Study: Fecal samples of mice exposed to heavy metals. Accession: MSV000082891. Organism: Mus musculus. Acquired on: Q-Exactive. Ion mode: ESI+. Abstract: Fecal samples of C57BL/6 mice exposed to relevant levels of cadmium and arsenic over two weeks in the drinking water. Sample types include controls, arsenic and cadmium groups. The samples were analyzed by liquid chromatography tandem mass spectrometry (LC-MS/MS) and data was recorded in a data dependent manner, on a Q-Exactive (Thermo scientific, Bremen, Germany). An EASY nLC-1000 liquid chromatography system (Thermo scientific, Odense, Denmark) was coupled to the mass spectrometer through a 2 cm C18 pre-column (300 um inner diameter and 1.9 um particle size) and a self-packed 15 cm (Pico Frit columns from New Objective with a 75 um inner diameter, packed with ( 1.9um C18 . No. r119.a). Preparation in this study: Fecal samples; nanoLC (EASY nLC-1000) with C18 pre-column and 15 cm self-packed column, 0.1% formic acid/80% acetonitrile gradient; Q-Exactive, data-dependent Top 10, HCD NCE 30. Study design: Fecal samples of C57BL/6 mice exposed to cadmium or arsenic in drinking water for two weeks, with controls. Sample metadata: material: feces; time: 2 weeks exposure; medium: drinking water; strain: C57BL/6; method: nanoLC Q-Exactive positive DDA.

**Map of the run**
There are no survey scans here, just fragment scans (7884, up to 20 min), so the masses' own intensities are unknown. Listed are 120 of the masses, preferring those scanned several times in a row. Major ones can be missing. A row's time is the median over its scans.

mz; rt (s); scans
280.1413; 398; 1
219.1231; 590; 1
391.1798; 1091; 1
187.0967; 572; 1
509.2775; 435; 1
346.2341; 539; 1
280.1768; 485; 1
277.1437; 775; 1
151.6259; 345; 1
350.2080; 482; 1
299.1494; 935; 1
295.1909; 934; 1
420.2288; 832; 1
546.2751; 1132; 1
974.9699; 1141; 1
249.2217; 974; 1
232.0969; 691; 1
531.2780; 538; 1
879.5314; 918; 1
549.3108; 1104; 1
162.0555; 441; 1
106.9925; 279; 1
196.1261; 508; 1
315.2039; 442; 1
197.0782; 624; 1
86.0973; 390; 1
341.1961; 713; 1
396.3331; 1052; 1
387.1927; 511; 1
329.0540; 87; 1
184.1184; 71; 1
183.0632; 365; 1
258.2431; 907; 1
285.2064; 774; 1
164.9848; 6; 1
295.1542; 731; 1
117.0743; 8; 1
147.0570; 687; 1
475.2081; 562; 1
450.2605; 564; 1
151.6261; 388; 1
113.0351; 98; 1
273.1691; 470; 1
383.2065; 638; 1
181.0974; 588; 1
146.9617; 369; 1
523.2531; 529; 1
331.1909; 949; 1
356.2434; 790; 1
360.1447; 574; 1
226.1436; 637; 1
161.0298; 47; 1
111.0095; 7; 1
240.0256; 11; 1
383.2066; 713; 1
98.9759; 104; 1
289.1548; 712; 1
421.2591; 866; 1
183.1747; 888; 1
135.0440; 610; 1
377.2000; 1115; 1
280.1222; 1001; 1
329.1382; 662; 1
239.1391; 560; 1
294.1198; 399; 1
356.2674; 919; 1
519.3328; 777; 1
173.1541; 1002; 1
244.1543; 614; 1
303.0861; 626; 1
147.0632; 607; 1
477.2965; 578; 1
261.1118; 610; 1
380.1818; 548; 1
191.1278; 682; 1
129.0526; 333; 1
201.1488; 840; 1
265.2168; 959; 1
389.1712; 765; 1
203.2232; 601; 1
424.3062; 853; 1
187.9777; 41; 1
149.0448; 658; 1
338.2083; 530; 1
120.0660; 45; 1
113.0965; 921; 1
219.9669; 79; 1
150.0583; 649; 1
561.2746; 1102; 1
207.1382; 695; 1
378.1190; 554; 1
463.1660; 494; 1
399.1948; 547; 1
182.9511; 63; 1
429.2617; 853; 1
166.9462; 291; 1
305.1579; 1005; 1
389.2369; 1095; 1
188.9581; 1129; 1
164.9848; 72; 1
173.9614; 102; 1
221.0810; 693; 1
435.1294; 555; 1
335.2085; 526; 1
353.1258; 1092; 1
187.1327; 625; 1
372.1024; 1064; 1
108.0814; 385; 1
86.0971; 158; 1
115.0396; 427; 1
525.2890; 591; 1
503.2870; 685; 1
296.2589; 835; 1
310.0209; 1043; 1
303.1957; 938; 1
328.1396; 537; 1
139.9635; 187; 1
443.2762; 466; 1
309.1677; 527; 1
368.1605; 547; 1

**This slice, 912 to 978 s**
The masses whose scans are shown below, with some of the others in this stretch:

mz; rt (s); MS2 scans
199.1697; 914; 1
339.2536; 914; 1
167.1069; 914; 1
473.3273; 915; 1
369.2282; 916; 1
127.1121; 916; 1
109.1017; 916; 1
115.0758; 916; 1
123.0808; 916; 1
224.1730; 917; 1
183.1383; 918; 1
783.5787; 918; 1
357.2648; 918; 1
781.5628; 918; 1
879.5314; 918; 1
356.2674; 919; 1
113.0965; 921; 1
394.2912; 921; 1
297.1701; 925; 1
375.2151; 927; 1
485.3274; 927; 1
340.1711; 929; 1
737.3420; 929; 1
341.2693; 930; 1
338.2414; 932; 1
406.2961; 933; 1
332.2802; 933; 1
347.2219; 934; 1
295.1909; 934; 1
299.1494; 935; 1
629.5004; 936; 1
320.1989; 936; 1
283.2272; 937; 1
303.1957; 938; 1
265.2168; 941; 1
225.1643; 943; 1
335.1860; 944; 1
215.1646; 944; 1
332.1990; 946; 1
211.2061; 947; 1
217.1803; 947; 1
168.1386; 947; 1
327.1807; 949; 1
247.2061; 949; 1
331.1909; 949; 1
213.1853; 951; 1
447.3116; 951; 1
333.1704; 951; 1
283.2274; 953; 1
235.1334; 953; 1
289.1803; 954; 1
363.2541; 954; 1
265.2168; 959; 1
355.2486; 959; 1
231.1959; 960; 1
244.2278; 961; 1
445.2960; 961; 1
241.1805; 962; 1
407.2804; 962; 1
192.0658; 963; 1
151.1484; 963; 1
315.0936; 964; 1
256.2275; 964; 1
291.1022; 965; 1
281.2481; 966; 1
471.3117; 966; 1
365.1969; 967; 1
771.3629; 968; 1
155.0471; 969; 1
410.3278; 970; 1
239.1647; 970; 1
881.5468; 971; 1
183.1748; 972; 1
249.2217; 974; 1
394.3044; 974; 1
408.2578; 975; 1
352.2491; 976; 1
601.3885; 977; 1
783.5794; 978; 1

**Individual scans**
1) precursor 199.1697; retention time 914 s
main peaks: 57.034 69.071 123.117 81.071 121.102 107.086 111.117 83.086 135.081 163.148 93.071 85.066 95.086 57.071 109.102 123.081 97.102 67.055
Ion C12H23O2+, likely [M+H]+ of C12H22O2; structure open. Estimated probability 0.97.
Annotated peaks: 57.034 C3H5O+ (C9H18O lost) | 57.071 C4H9+ (C8H14O2 lost) | 67.055 C5H7+ (C7H16O2 lost) | 69.071 C5H9+ (C7H14O2 lost) | 81.071 C6H9+ (C6H14O2 lost) | 83.086 C6H11+ (C6H12O2 lost) | 85.066 C5H9O+ (C7H14O lost) | 93.071 C7H9+ | 95.086 C7H11+ (C5H12O2 lost) | 97.102 C7H13+ (C5H10O2 lost) | 107.086 C8H11+ | 109.102 C8H13+ (C4H10O2 lost) | 111.117 C8H15+ (C4H8O2 lost) | 121.102 C9H13+ | 123.117 C9H15+ (C3H8O2 lost) | 163.148 C12H19+ (2 H2O lost)

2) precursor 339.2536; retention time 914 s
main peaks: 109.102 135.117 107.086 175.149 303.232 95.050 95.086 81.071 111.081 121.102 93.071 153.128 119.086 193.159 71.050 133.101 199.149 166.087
Ion C20H35O4+, likely [M+H]+ of C20H34O4; structure open. Estimated probability 0.80.
Annotated peaks: 71.050 C4H7O+ | 81.071 C6H9+ | 93.071 C7H9+ | 95.050 C6H7O+ | 95.086 C7H11+ | 107.086 C8H11+ | 109.102 C8H13+ | 111.081 C7H11O+ | 119.086 C9H11+ | 121.102 C9H13+ | 133.101 C10H13+ | 135.117 C10H15+ | 153.128 C10H17O+ (C10H18O3 lost) | 175.149 C13H19+ (C7H16O4 lost) | 193.159 C13H21O+ (C7H14O3 lost) | 303.232 C20H31O2+ (2 H2O lost)

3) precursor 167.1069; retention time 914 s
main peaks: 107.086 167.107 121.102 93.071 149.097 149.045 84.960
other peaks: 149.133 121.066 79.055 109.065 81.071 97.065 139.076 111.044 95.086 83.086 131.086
The ion is C10H15O2+. Estimated probability 1.00.
Annotated peaks: 79.055 C6H7+ (C4H8O2 lost) | 81.071 C6H9+ (C4H6O2 lost) | 83.086 C6H11+ (C4H4O2 lost) | 93.071 C7H9+ (C3H6O2 lost) | 95.086 C7H11+ (C3H4O2 lost) | 97.065 C6H9O+ (C4H6O lost) | 107.086 C8H11+ (C2H4O2 lost) | 109.065 C7H9O+ (C3H6O lost) | 111.044 C6H7O2+ (C4H8 lost) | 121.066 C8H9O+ (C2H6O lost) | 121.102 C9H13+ (CH2O2 lost) | 131.086 C10H11+ (2 H2O lost) | 139.076 C8H11O2+ (C2H4 lost) | 149.097 C10H13O+ (H2O lost) | 167.107 C10H15O2+ (precursor)

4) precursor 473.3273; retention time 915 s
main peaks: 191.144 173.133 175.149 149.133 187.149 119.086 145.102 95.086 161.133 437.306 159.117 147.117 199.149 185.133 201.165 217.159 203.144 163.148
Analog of ilexgeninA (CC1CCC2(C(=O)O)CCC3(C)C(=CCC4C5(C)CCC(O)C(C)(C(=O)O)C5CCC43C)C2C1(C)O); mass difference -30.0106, -CH2O. Likely C29H44O5, observed as [M+H]+. The link is tentative.
Annotated peaks: 95.086 C7H11+ | 119.086 C9H11+ | 145.102 C11H13+ | 147.117 C11H15+ | 149.133 C11H17+ | 159.117 C12H15+ | 161.133 C12H17+ | 163.148 C12H19+ | 173.133 C13H17+ | 175.149 C13H19+ | 185.133 C14H17+ | 187.149 C14H19+ | 191.144 C13H19O+ | 199.149 C15H19+ | 201.165 C15H21+ | 217.159 C15H21O+ | 437.306 C29H41O3+ (2 H2O lost)

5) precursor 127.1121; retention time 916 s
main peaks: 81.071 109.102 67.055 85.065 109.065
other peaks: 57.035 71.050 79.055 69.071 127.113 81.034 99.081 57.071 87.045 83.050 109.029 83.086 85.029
The ion is C8H15O+. Estimated probability 1.00.
Annotated peaks: 57.035 C3H5O+ (C5H10 lost) | 57.071 C4H9+ (C4H6O lost) | 67.055 C5H7+ (C3H8O lost) | 69.071 C5H9+ (C3H6O lost) | 71.050 C4H7O+ (C4H8 lost) | 79.055 C6H7+ | 81.071 C6H9+ (C2H6O lost) | 83.050 C5H7O+ (C3H8 lost) | 85.065 C5H9O+ (C3H6 lost) | 99.081 C6H11O+ (C2H4 lost) | 109.102 C8H13+ (H2O lost) | 127.113 C8H15O+ (precursor)

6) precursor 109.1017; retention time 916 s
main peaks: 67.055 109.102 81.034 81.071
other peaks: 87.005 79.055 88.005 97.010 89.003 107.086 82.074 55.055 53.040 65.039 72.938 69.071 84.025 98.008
The ion is C8H13+. Estimated probability 1.00.
Annotated peaks: 67.055 C5H7+ (C3H6 lost) | 79.055 C6H7+ (C2H6 lost) | 81.071 C6H9+ (C2H4 lost) | 109.102 C8H13+ (precursor)

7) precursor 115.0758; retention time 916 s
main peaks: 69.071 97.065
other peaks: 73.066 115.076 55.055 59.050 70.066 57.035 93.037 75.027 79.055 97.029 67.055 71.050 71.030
The ion is C6H11O2+. Estimated probability 1.00.
Annotated peaks: 55.055 C4H7+ (C2H4O2 lost) | 59.050 C3H7O+ (C3H4O lost) | 69.071 C5H9+ (CH2O2 lost) | 73.066 C4H9O+ (C2H2O lost) | 97.065 C6H9O+ (H2O lost) | 115.076 C6H11O2+ (precursor)

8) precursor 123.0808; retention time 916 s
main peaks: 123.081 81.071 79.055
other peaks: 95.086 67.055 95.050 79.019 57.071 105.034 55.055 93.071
The ion is C8H11O+. Estimated probability 1.00.
Annotated peaks: 57.071 C4H9+ (C4H2O lost) | 67.055 C5H7+ (C3H4O lost) | 79.019 C5H3O+ (C3H8 lost) | 79.055 C6H7+ (C2H4O lost) | 81.071 C6H9+ (C2H2O lost) | 95.050 C6H7O+ (C2H4 lost) | 95.086 C7H11+ (CO lost) | 123.081 C8H11O+ (precursor)

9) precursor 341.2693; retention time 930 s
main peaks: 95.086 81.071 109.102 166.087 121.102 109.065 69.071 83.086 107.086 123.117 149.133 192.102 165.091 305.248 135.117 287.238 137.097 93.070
Ion C20H37O4+, likely [M+H]+ of C20H36O4; structure open. Estimated probability 0.84.
Annotated peaks: 69.071 C5H9+ | 81.071 C6H9+ | 83.086 C6H11+ | 93.070 C7H9+ | 95.086 C7H11+ | 107.086 C8H11+ | 109.065 C7H9O+ | 109.102 C8H13+ | 121.102 C9H13+ | 123.117 C9H15+ | 135.117 C10H15+ | 137.097 C9H13O+ | 149.133 C11H17+ (C9H20O4 lost) | 165.091 C10H13O2+ | 287.238 C20H31O+ (3 H2O lost) | 305.248 C20H33O2+ (2 H2O lost)

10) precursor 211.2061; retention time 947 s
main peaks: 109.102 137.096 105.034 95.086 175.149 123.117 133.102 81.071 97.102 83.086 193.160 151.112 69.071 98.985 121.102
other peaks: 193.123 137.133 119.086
Ion C14H27O+, likely [M+H]+ of C14H26O; structure open. Estimated probability 0.95.
Annotated peaks: 69.071 C5H9+ (C9H18O lost) | 81.071 C6H9+ (C8H18O lost) | 83.086 C6H11+ (C8H16O lost) | 95.086 C7H11+ (C7H16O lost) | 97.102 C7H13+ (C7H14O lost) | 109.102 C8H13+ (C6H14O lost) | 123.117 C9H15+ (C5H12O lost) | 137.133 C10H17+ (C4H10O lost)

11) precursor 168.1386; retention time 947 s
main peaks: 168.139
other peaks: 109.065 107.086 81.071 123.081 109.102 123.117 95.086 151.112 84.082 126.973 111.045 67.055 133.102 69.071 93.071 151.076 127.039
The ion is C10H18NO+. Estimated probability 1.00.
Annotated peaks: 67.055 C5H7+ (C5H11NO lost) | 69.071 C5H9+ (C5H9NO lost) | 81.071 C6H9+ (C4H9NO lost) | 84.082 C5H10N+ (C5H8O lost) | 93.071 C7H9+ (C3H9NO lost) | 95.086 C7H11+ (C3H7NO lost) | 107.086 C8H11+ (C2H7NO lost) | 109.065 C7H9O+ (C3H9N lost) | 109.102 C8H13+ (C2H5NO lost) | 123.081 C8H11O+ (C2H7N lost) | 123.117 C9H15+ (CH3NO lost) | 133.102 C10H13+ (H2O + NH3 lost) | 151.112 C10H15O+ (NH3 lost) | 168.139 C10H18NO+ (precursor)

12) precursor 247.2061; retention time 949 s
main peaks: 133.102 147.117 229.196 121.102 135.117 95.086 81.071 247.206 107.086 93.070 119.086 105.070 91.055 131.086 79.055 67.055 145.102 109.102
The ion is C17H27O+. Estimated probability 1.00.
Annotated peaks: 67.055 C5H7+ (C12H20O lost) | 79.055 C6H7+ (C11H20O lost) | 81.071 C6H9+ (C11H18O lost) | 91.055 C7H7+ (C10H20O lost) | 93.070 C7H9+ (C10H18O lost) | 95.086 C7H11+ (C10H16O lost) | 105.070 C8H9+ (C9H18O lost) | 107.086 C8H11+ (C9H16O lost) | 109.102 C8H13+ (C9H14O lost) | 119.086 C9H11+ (C8H16O lost) | 121.102 C9H13+ (C8H14O lost) | 131.086 C10H11+ (C7H16O lost) | 133.102 C10H13+ (C7H14O lost) | 135.117 C10H15+ (C7H12O lost) | 145.102 C11H13+ (C6H14O lost) | 147.117 C11H15+ (C6H12O lost) | 229.196 C17H25+ (H2O lost) | 247.206 C17H27O+ (precursor)

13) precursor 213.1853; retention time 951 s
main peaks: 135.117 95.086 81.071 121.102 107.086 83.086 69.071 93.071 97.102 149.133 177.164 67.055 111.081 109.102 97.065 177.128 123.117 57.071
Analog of FA 14:1; mass difference -14.0157, -CH2. Formula C13H24O2, [M+H]+. Most simply one CH2 fewer (demethylated form or lower homolog), position undetermined. The formula is firmer than the structure.
Annotated peaks: 57.071 C4H9+ (C9H16O2 lost) | 67.055 C5H7+ (C8H18O2 lost) | 69.071 C5H9+ (C8H16O2 lost) | 81.071 C6H9+ (C7H16O2 lost) | 83.086 C6H11+ (C7H14O2 lost) | 93.071 C7H9+ | 95.086 C7H11+ (C6H14O2 lost) | 97.065 C6H9O+ (C7H16O lost) | 97.102 C7H13+ (C6H12O2 lost) | 107.086 C8H11+ | 109.102 C8H13+ (C5H12O2 lost) | 111.081 C7H11O+ (C6H14O lost) | 123.117 C9H15+ (C4H10O2 lost) | 135.117 C10H15+ | 149.133 C11H17+ | 177.164 C13H21+ (2 H2O lost)

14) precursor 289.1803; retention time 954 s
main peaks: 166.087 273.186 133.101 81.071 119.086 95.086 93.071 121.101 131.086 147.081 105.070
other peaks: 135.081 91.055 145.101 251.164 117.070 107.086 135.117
Best ion formula, uncertain: C18H25O3+. Estimated probability 0.53.
Annotated peaks: 81.071 C6H9+ | 91.055 C7H7+ (C11H18O3 lost) | 93.071 C7H9+ (C11H16O3 lost) | 95.086 C7H11+ (C11H14O3 lost) | 105.070 C8H9+ (C10H16O3 lost) | 107.086 C8H11+ (C10H14O3 lost) | 117.070 C9H9+ (C9H16O3 lost) | 119.086 C9H11+ (C9H14O3 lost) | 121.101 C9H13+ (C9H12O3 lost) | 131.086 C10H11+ (C8H14O3 lost) | 133.101 C10H13+ (C8H12O3 lost) | 135.081 C9H11O+ (C9H14O2 lost) | 135.117 C10H15+ (C8H10O3 lost) | 145.101 C11H13+ (C7H12O3 lost) | 147.081 C10H11O+ (C8H14O2 lost) | 251.164 C15H23O3+ (C3H2 lost)

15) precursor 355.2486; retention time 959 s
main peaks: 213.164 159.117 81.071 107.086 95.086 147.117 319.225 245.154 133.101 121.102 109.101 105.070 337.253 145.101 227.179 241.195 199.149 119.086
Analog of cholic acid (CC(CCC(=O)O)C1CCC2C3C(O)CC4CC(O)CCC4(C)C3CC(O)C12C); mass difference -54.0470, -C4H6. Likely C20H34O5, observed as [M+H]+. The formula is firmer than the structure.
Annotated peaks: 81.071 C6H9+ | 95.086 C7H11+ | 105.070 C8H9+ | 107.086 C8H11+ | 109.101 C8H13+ | 119.086 C9H11+ | 121.102 C9H13+ | 133.101 C10H13+ | 145.101 C11H13+ | 147.117 C11H15+ | 159.117 C12H15+ | 227.179 C17H23+ | 241.195 C18H25+

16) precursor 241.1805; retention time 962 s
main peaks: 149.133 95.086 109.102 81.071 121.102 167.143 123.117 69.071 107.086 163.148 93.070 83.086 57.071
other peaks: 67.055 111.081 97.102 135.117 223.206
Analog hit: FA 18:2;O | [M+H]+ | delta -56.0626 | -C4H8. That gives C14H24O3 ([M+H]+). The scaffold is a hypothesis.
Annotated peaks: 57.071 C4H9+ (C10H16O3 lost) | 67.055 C5H7+ (C9H18O3 lost) | 69.071 C5H9+ (C9H16O3 lost) | 81.071 C6H9+ (C8H16O3 lost) | 83.086 C6H11+ (C8H14O3 lost) | 93.070 C7H9+ (C7H16O3 lost) | 95.086 C7H11+ (C7H14O3 lost) | 97.102 C7H13+ (C7H12O3 lost) | 107.086 C8H11+ (C6H14O3 lost) | 109.102 C8H13+ (C6H12O3 lost) | 111.081 C7H11O+ (C7H14O2 lost) | 121.102 C9H13+ (C5H12O3 lost) | 123.117 C9H15+ (C5H10O3 lost) | 135.117 C10H15+ (C4H10O3 lost) | 149.133 C11H17+ (C3H8O3 lost) | 163.148 C12H19+ (C2H6O3 lost)

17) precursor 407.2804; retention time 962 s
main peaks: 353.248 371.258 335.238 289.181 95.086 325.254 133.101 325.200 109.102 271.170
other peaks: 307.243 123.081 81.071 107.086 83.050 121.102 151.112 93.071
Ion C24H39O5+, likely [M+H]+ of C24H38O5; structure open. Estimated probability 0.90. Class: Steroids and steroid derivatives.
Annotated peaks: 81.071 C6H9+ | 83.050 C5H7O+ | 93.071 C7H9+ | 95.086 C7H11+ | 107.086 C8H11+ | 109.102 C8H13+ | 121.102 C9H13+ | 123.081 C8H11O+ | 133.101 C10H13+ | 151.112 C10H15O+ | 289.181 C18H25O3+ (C6H14O2 lost) | 307.243 C23H31+ | 325.254 C23H33O+ | 335.238 C24H31O+ | 353.248 C24H33O2+ (3 H2O lost) | 371.258 C24H35O3+ (2 H2O lost)

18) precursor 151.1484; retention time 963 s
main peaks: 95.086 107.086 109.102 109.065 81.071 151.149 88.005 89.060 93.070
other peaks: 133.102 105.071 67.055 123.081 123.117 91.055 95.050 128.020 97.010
The ion is C11H19+. Estimated probability 1.00.
Annotated peaks: 67.055 C5H7+ (C6H12 lost) | 81.071 C6H9+ (C5H10 lost) | 93.070 C7H9+ (C4H10 lost) | 95.086 C7H11+ (C4H8 lost) | 107.086 C8H11+ (C3H8 lost) | 109.102 C8H13+ (C3H6 lost) | 123.117 C9H15+ (C2H4 lost) | 151.149 C11H19+ (precursor)

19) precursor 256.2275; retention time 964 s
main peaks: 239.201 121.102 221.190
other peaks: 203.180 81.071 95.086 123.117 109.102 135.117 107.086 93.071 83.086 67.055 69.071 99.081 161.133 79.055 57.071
The ion is C15H30NO2+. Estimated probability 1.00.
Annotated peaks: 67.055 C5H7+ (C10H23NO2 lost) | 69.071 C5H9+ (C10H21NO2 lost) | 81.071 C6H9+ (C9H21NO2 lost) | 83.086 C6H11+ (C9H19NO2 lost) | 93.071 C7H9+ | 95.086 C7H11+ (C8H19NO2 lost) | 99.081 C6H11O+ (C9H19NO lost) | 107.086 C8H11+ | 109.102 C8H13+ (C7H17NO2 lost) | 121.102 C9H13+ | 123.117 C9H15+ (C6H15NO2 lost) | 135.117 C10H15+ | 161.133 C12H17+ | 203.180 C15H23+ (2 H2O + NH3 lost) | 221.190 C15H25O+ (H2O + NH3 lost) | 239.201 C15H27O2+ (NH3 lost)

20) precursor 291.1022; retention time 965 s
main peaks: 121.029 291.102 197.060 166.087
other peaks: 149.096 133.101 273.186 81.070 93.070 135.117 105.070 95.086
Ion C19H15O3+, likely [M+H]+ of C19H14O3; structure open. Estimated probability 0.96.
Chance of each structure for C19H14O3 [M+H]+: (4-hydroxyphenyl)-(4-phenoxyphenyl)methanone, O=C(c1ccc(O)cc1)c1ccc(Oc2ccccc2)cc1 0.13 | (4-hydroxyphenyl)-[4-(4-hydroxyphenyl)phenyl]methanone, O=C(c1ccc(O)cc1)c1ccc(-c2ccc(O)cc2)cc1 0.09 | (2-hydroxyphenyl)-(4-phenoxyphenyl)methanone, O=C(c1ccc(Oc2ccccc2)cc1)c1ccccc1O 0.07 | (4-hydroxyphenyl)-(4-hydroxy-3-phenylphenyl)methanone, O=C(c1ccc(O)cc1)c1ccc(O)c(-c2ccccc2)c1 0.03 | none of these 0.68
Annotated peaks: 121.029 C7H5O2+ (C12H10O lost) | 197.060 C13H9O2+ (C6H6O lost) | 291.102 C19H15O3+ (precursor)

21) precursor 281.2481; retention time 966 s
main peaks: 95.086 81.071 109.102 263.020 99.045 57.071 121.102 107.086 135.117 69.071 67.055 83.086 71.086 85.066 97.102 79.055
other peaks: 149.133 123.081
The ion is C18H33O2+. Estimated probability 1.00.
Annotated peaks: 57.071 C4H9+ | 67.055 C5H7+ | 69.071 C5H9+ | 71.086 C5H11+ | 79.055 C6H7+ | 81.071 C6H9+ | 83.086 C6H11+ (C12H22O2 lost) | 85.066 C5H9O+ (C13H24O lost) | 95.086 C7H11+ (C11H22O2 lost) | 97.102 C7H13+ (C11H20O2 lost) | 99.045 C5H7O2+ (C13H26 lost) | 107.086 C8H11+ (C10H22O2 lost) | 109.102 C8H13+ (C10H20O2 lost) | 121.102 C9H13+ (C9H20O2 lost) | 123.081 C8H11O+ (C10H22O lost) | 135.117 C10H15+ (C8H18O2 lost) | 149.133 C11H17+ (C7H16O2 lost)

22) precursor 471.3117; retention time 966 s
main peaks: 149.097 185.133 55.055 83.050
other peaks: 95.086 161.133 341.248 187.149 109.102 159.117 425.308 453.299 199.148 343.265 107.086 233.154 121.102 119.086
Level 4: C29H43O5+.
Annotated peaks: 55.055 C4H7+ | 83.050 C5H7O+ | 95.086 C7H11+ | 107.086 C8H11+ | 109.102 C8H13+ | 119.086 C9H11+ | 121.102 C9H13+ | 149.097 C10H13O+ | 159.117 C12H15+ | 161.133 C12H17+ | 185.133 C14H17+ | 187.149 C14H19+ | 199.148 C15H19+ | 233.154 C15H21O2+ | 341.248 C23H33O2+ (C6H10O3 lost) | 343.265 C23H35O2+ (C6H8O3 lost) | 425.308 C28H41O3+ (CH2O2 lost)

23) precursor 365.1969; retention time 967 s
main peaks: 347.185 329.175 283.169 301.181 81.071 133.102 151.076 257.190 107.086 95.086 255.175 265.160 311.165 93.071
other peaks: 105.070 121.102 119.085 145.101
Ion C20H29O6+, likely [M+H]+ of C20H28O6; structure open. Estimated probability 0.84.
Annotated peaks: 81.071 C6H9+ | 93.071 C7H9+ | 95.086 C7H11+ | 105.070 C8H9+ | 107.086 C8H11+ | 119.085 C9H11+ | 121.102 C9H13+ | 133.102 C10H13+ | 145.101 C11H13+ | 151.076 C9H11O2+ | 255.175 C18H23O+ (C2H6O5 lost) | 265.160 C19H21O+ | 283.169 C19H23O2+ | 301.181 C19H25O3+ (CH2O2 + H2O lost) | 311.165 C20H23O3+ (3 H2O lost) | 329.175 C20H25O4+ (2 H2O lost) | 347.185 C20H27O5+ (H2O lost)

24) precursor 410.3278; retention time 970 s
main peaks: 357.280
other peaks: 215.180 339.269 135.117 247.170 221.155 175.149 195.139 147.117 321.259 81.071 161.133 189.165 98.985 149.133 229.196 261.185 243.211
[M+NH4]+ of C24H40O4: ChenoDeoxyCholic acid, CC(CCC(=O)O)C1CCC2C3C(O)CC4CC(O)CCC4(C)C3CCC12C, or an isomer much like it. Estimated probability 0.91.
Annotated peaks: 81.071 C6H9+ | 135.117 C10H15+ | 147.117 C11H15+ | 149.133 C11H17+ | 161.133 C12H17+ | 175.149 C13H19+ | 189.165 C14H21+ | 195.139 C12H19O2+ | 215.180 C16H23+ | 221.155 C14H21O2+ (C10H23NO2 lost) | 321.259 C24H33+ | 339.269 C24H35O+ | 357.280 C24H37O2+ (2 H2O + NH3 lost)

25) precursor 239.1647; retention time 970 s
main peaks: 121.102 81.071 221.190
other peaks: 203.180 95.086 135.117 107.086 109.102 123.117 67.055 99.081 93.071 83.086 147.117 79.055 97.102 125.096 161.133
The ion is C14H23O3+. Estimated probability 1.00.
Annotated peaks: 67.055 C5H7+ (C9H16O3 lost) | 79.055 C6H7+ (C8H16O3 lost) | 81.071 C6H9+ (C8H14O3 lost) | 83.086 C6H11+ (C8H12O3 lost) | 93.071 C7H9+ (C7H14O3 lost) | 95.086 C7H11+ (C7H12O3 lost) | 97.102 C7H13+ (C7H10O3 lost) | 99.081 C6H11O+ (C8H12O2 lost) | 107.086 C8H11+ (C6H12O3 lost) | 109.102 C8H13+ (C6H10O3 lost) | 121.102 C9H13+ (C5H10O3 lost) | 123.117 C9H15+ (C5H8O3 lost) | 125.096 C8H13O+ (C6H10O2 lost) | 135.117 C10H15+ (C4H8O3 lost) | 147.117 C11H15+ (C3H8O3 lost) | 161.133 C12H17+ (C2H6O3 lost)

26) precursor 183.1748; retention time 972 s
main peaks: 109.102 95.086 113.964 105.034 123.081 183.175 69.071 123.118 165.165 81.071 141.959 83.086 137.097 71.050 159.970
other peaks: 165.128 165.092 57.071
Ion C12H23O+, likely [M+H]+ of C12H22O; structure open. Estimated probability 0.98.
Annotated peaks: 57.071 C4H9+ (C8H14O lost) | 69.071 C5H9+ (C7H14O lost) | 71.050 C4H7O+ (C8H16 lost) | 81.071 C6H9+ (C6H14O lost) | 83.086 C6H11+ (C6H12O lost) | 95.086 C7H11+ (C5H12O lost) | 109.102 C8H13+ (C4H10O lost) | 123.118 C9H15+ (C3H8O lost) | 165.165 C12H21+ (H2O lost) | 183.175 C12H23O+ (precursor)

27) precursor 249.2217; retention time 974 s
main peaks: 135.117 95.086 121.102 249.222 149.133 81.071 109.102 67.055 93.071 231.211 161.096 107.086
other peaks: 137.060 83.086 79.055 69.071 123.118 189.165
The ion is C17H29O+. Estimated probability 1.00.
Annotated peaks: 67.055 C5H7+ (C12H22O lost) | 69.071 C5H9+ (C12H20O lost) | 79.055 C6H7+ (C11H22O lost) | 81.071 C6H9+ (C11H20O lost) | 83.086 C6H11+ (C11H18O lost) | 93.071 C7H9+ (C10H20O lost) | 95.086 C7H11+ (C10H18O lost) | 107.086 C8H11+ (C9H18O lost) | 109.102 C8H13+ (C9H16O lost) | 121.102 C9H13+ (C8H16O lost) | 123.118 C9H15+ (C8H14O lost) | 135.117 C10H15+ (C7H14O lost) | 149.133 C11H17+ (C6H12O lost) | 189.165 C14H21+ (C3H8O lost) | 231.211 C17H27+ (H2O lost) | 249.222 C17H29O+ (precursor)

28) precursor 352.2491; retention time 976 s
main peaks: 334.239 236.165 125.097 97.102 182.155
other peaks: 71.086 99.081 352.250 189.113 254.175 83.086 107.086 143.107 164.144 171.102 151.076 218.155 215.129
The ion is C20H34NO4+. Estimated probability 0.99.
Annotated peaks: 71.086 C5H11+ | 83.086 C6H11+ | 97.102 C7H13+ | 99.081 C6H11O+ | 107.086 C8H11+ | 125.097 C8H13O+ | 143.107 C8H15O2+ | 151.076 C9H11O2+ | 164.144 C11H18N+ (C9H16O4 lost) | 171.102 C9H15O3+ (C11H19NO lost) | 182.155 C11H20NO+ (C9H14O3 lost) | 189.113 C9H17O4+ (C11H17N lost) | 236.165 C14H22NO2+ (C6H12O2 lost) | 254.175 C14H24NO3+ (C6H10O lost) | 334.239 C20H32NO3+ (H2O lost) | 352.250 C20H34NO4+ (precursor)

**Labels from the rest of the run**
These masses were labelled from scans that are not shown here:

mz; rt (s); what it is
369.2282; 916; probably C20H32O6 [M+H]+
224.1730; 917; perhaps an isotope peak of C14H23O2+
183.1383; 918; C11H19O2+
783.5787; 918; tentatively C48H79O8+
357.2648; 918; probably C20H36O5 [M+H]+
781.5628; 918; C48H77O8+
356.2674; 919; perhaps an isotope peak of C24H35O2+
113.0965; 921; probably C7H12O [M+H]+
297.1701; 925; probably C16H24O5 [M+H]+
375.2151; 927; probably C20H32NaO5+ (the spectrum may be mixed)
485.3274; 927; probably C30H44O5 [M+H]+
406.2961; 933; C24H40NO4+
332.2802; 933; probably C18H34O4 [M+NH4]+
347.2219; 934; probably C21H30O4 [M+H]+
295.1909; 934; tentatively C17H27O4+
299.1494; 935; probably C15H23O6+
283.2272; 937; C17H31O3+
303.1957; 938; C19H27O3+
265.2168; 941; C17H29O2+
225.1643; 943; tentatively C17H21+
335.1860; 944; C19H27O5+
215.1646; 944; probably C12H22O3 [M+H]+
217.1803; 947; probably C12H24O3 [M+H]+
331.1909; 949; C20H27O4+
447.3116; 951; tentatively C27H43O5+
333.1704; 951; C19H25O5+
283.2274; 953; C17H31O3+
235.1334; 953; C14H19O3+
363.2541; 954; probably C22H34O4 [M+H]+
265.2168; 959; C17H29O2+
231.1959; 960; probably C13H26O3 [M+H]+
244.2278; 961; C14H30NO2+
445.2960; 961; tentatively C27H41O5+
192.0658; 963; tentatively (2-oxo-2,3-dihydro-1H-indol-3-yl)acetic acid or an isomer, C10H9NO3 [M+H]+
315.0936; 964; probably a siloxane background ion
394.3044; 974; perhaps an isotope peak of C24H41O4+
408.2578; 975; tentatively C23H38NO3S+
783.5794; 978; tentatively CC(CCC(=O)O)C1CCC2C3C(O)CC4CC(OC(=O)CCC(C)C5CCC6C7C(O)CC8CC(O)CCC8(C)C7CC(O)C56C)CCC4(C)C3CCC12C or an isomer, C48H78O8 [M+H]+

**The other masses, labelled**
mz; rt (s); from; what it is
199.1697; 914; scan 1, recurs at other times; probably C12H22O2 [M+H]+ (perhaps background, or a peak's tail)
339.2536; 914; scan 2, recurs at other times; probably C20H34O4 [M+H]+ (perhaps background, or a peak's tail)
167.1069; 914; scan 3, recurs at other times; C10H15O2+ (perhaps background, or a peak's tail)
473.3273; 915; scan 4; probably C29H44O5 [M+H]+
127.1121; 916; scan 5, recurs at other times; C8H15O+ (perhaps background, or a peak's tail)
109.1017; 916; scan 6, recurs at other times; C8H13+ (perhaps background, or a peak's tail)
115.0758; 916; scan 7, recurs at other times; C6H11O2+ (perhaps background, or a peak's tail)
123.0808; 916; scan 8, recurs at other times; C8H11O+ (perhaps background, or a peak's tail)
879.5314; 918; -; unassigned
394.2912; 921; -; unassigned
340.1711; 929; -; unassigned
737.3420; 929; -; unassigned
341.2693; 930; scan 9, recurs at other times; probably C20H36O4 [M+H]+ (perhaps background, or a peak's tail)
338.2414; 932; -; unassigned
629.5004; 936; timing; probably [2M+H]+ of the molecule that gives 332.2802 (C18H34O4)
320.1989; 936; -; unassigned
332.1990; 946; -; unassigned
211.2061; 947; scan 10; probably C14H26O [M+H]+
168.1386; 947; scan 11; C10H18NO+
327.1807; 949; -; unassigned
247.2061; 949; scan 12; C17H27O+
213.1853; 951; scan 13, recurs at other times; probably C13H24O2 [M+H]+ (perhaps background, or a peak's tail)
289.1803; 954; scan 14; tentatively C18H25O3+
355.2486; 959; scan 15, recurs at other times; probably C20H34O5 [M+H]+ (perhaps background, or a peak's tail)
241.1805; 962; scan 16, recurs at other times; probably C14H24O3 [M+H]+ (perhaps background, or a peak's tail)
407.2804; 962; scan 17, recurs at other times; probably C24H38O5 [M+H]+ (perhaps background, or a peak's tail)
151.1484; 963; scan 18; C11H19+
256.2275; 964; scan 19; C15H30NO2+
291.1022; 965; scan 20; probably C19H14O3 [M+H]+
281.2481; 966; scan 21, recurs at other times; C18H33O2+ (perhaps background, or a peak's tail)
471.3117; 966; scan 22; C29H43O5+
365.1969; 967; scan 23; probably C20H28O6 [M+H]+
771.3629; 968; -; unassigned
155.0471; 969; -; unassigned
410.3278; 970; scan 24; ChenoDeoxyCholic acid or an isomer, C24H40O4 [M+NH4]+
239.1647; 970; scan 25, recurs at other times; C14H23O3+ (perhaps background, or a peak's tail)
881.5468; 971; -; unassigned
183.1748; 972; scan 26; probably C12H22O [M+H]+
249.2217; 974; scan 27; C17H29O+
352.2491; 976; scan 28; C20H34NO4+
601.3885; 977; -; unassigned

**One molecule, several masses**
- At 933 s, 2 masses probably come from one molecule, C18H34O4: 332.2802 [M+NH4]+ and 629.5004 [2M+H]+.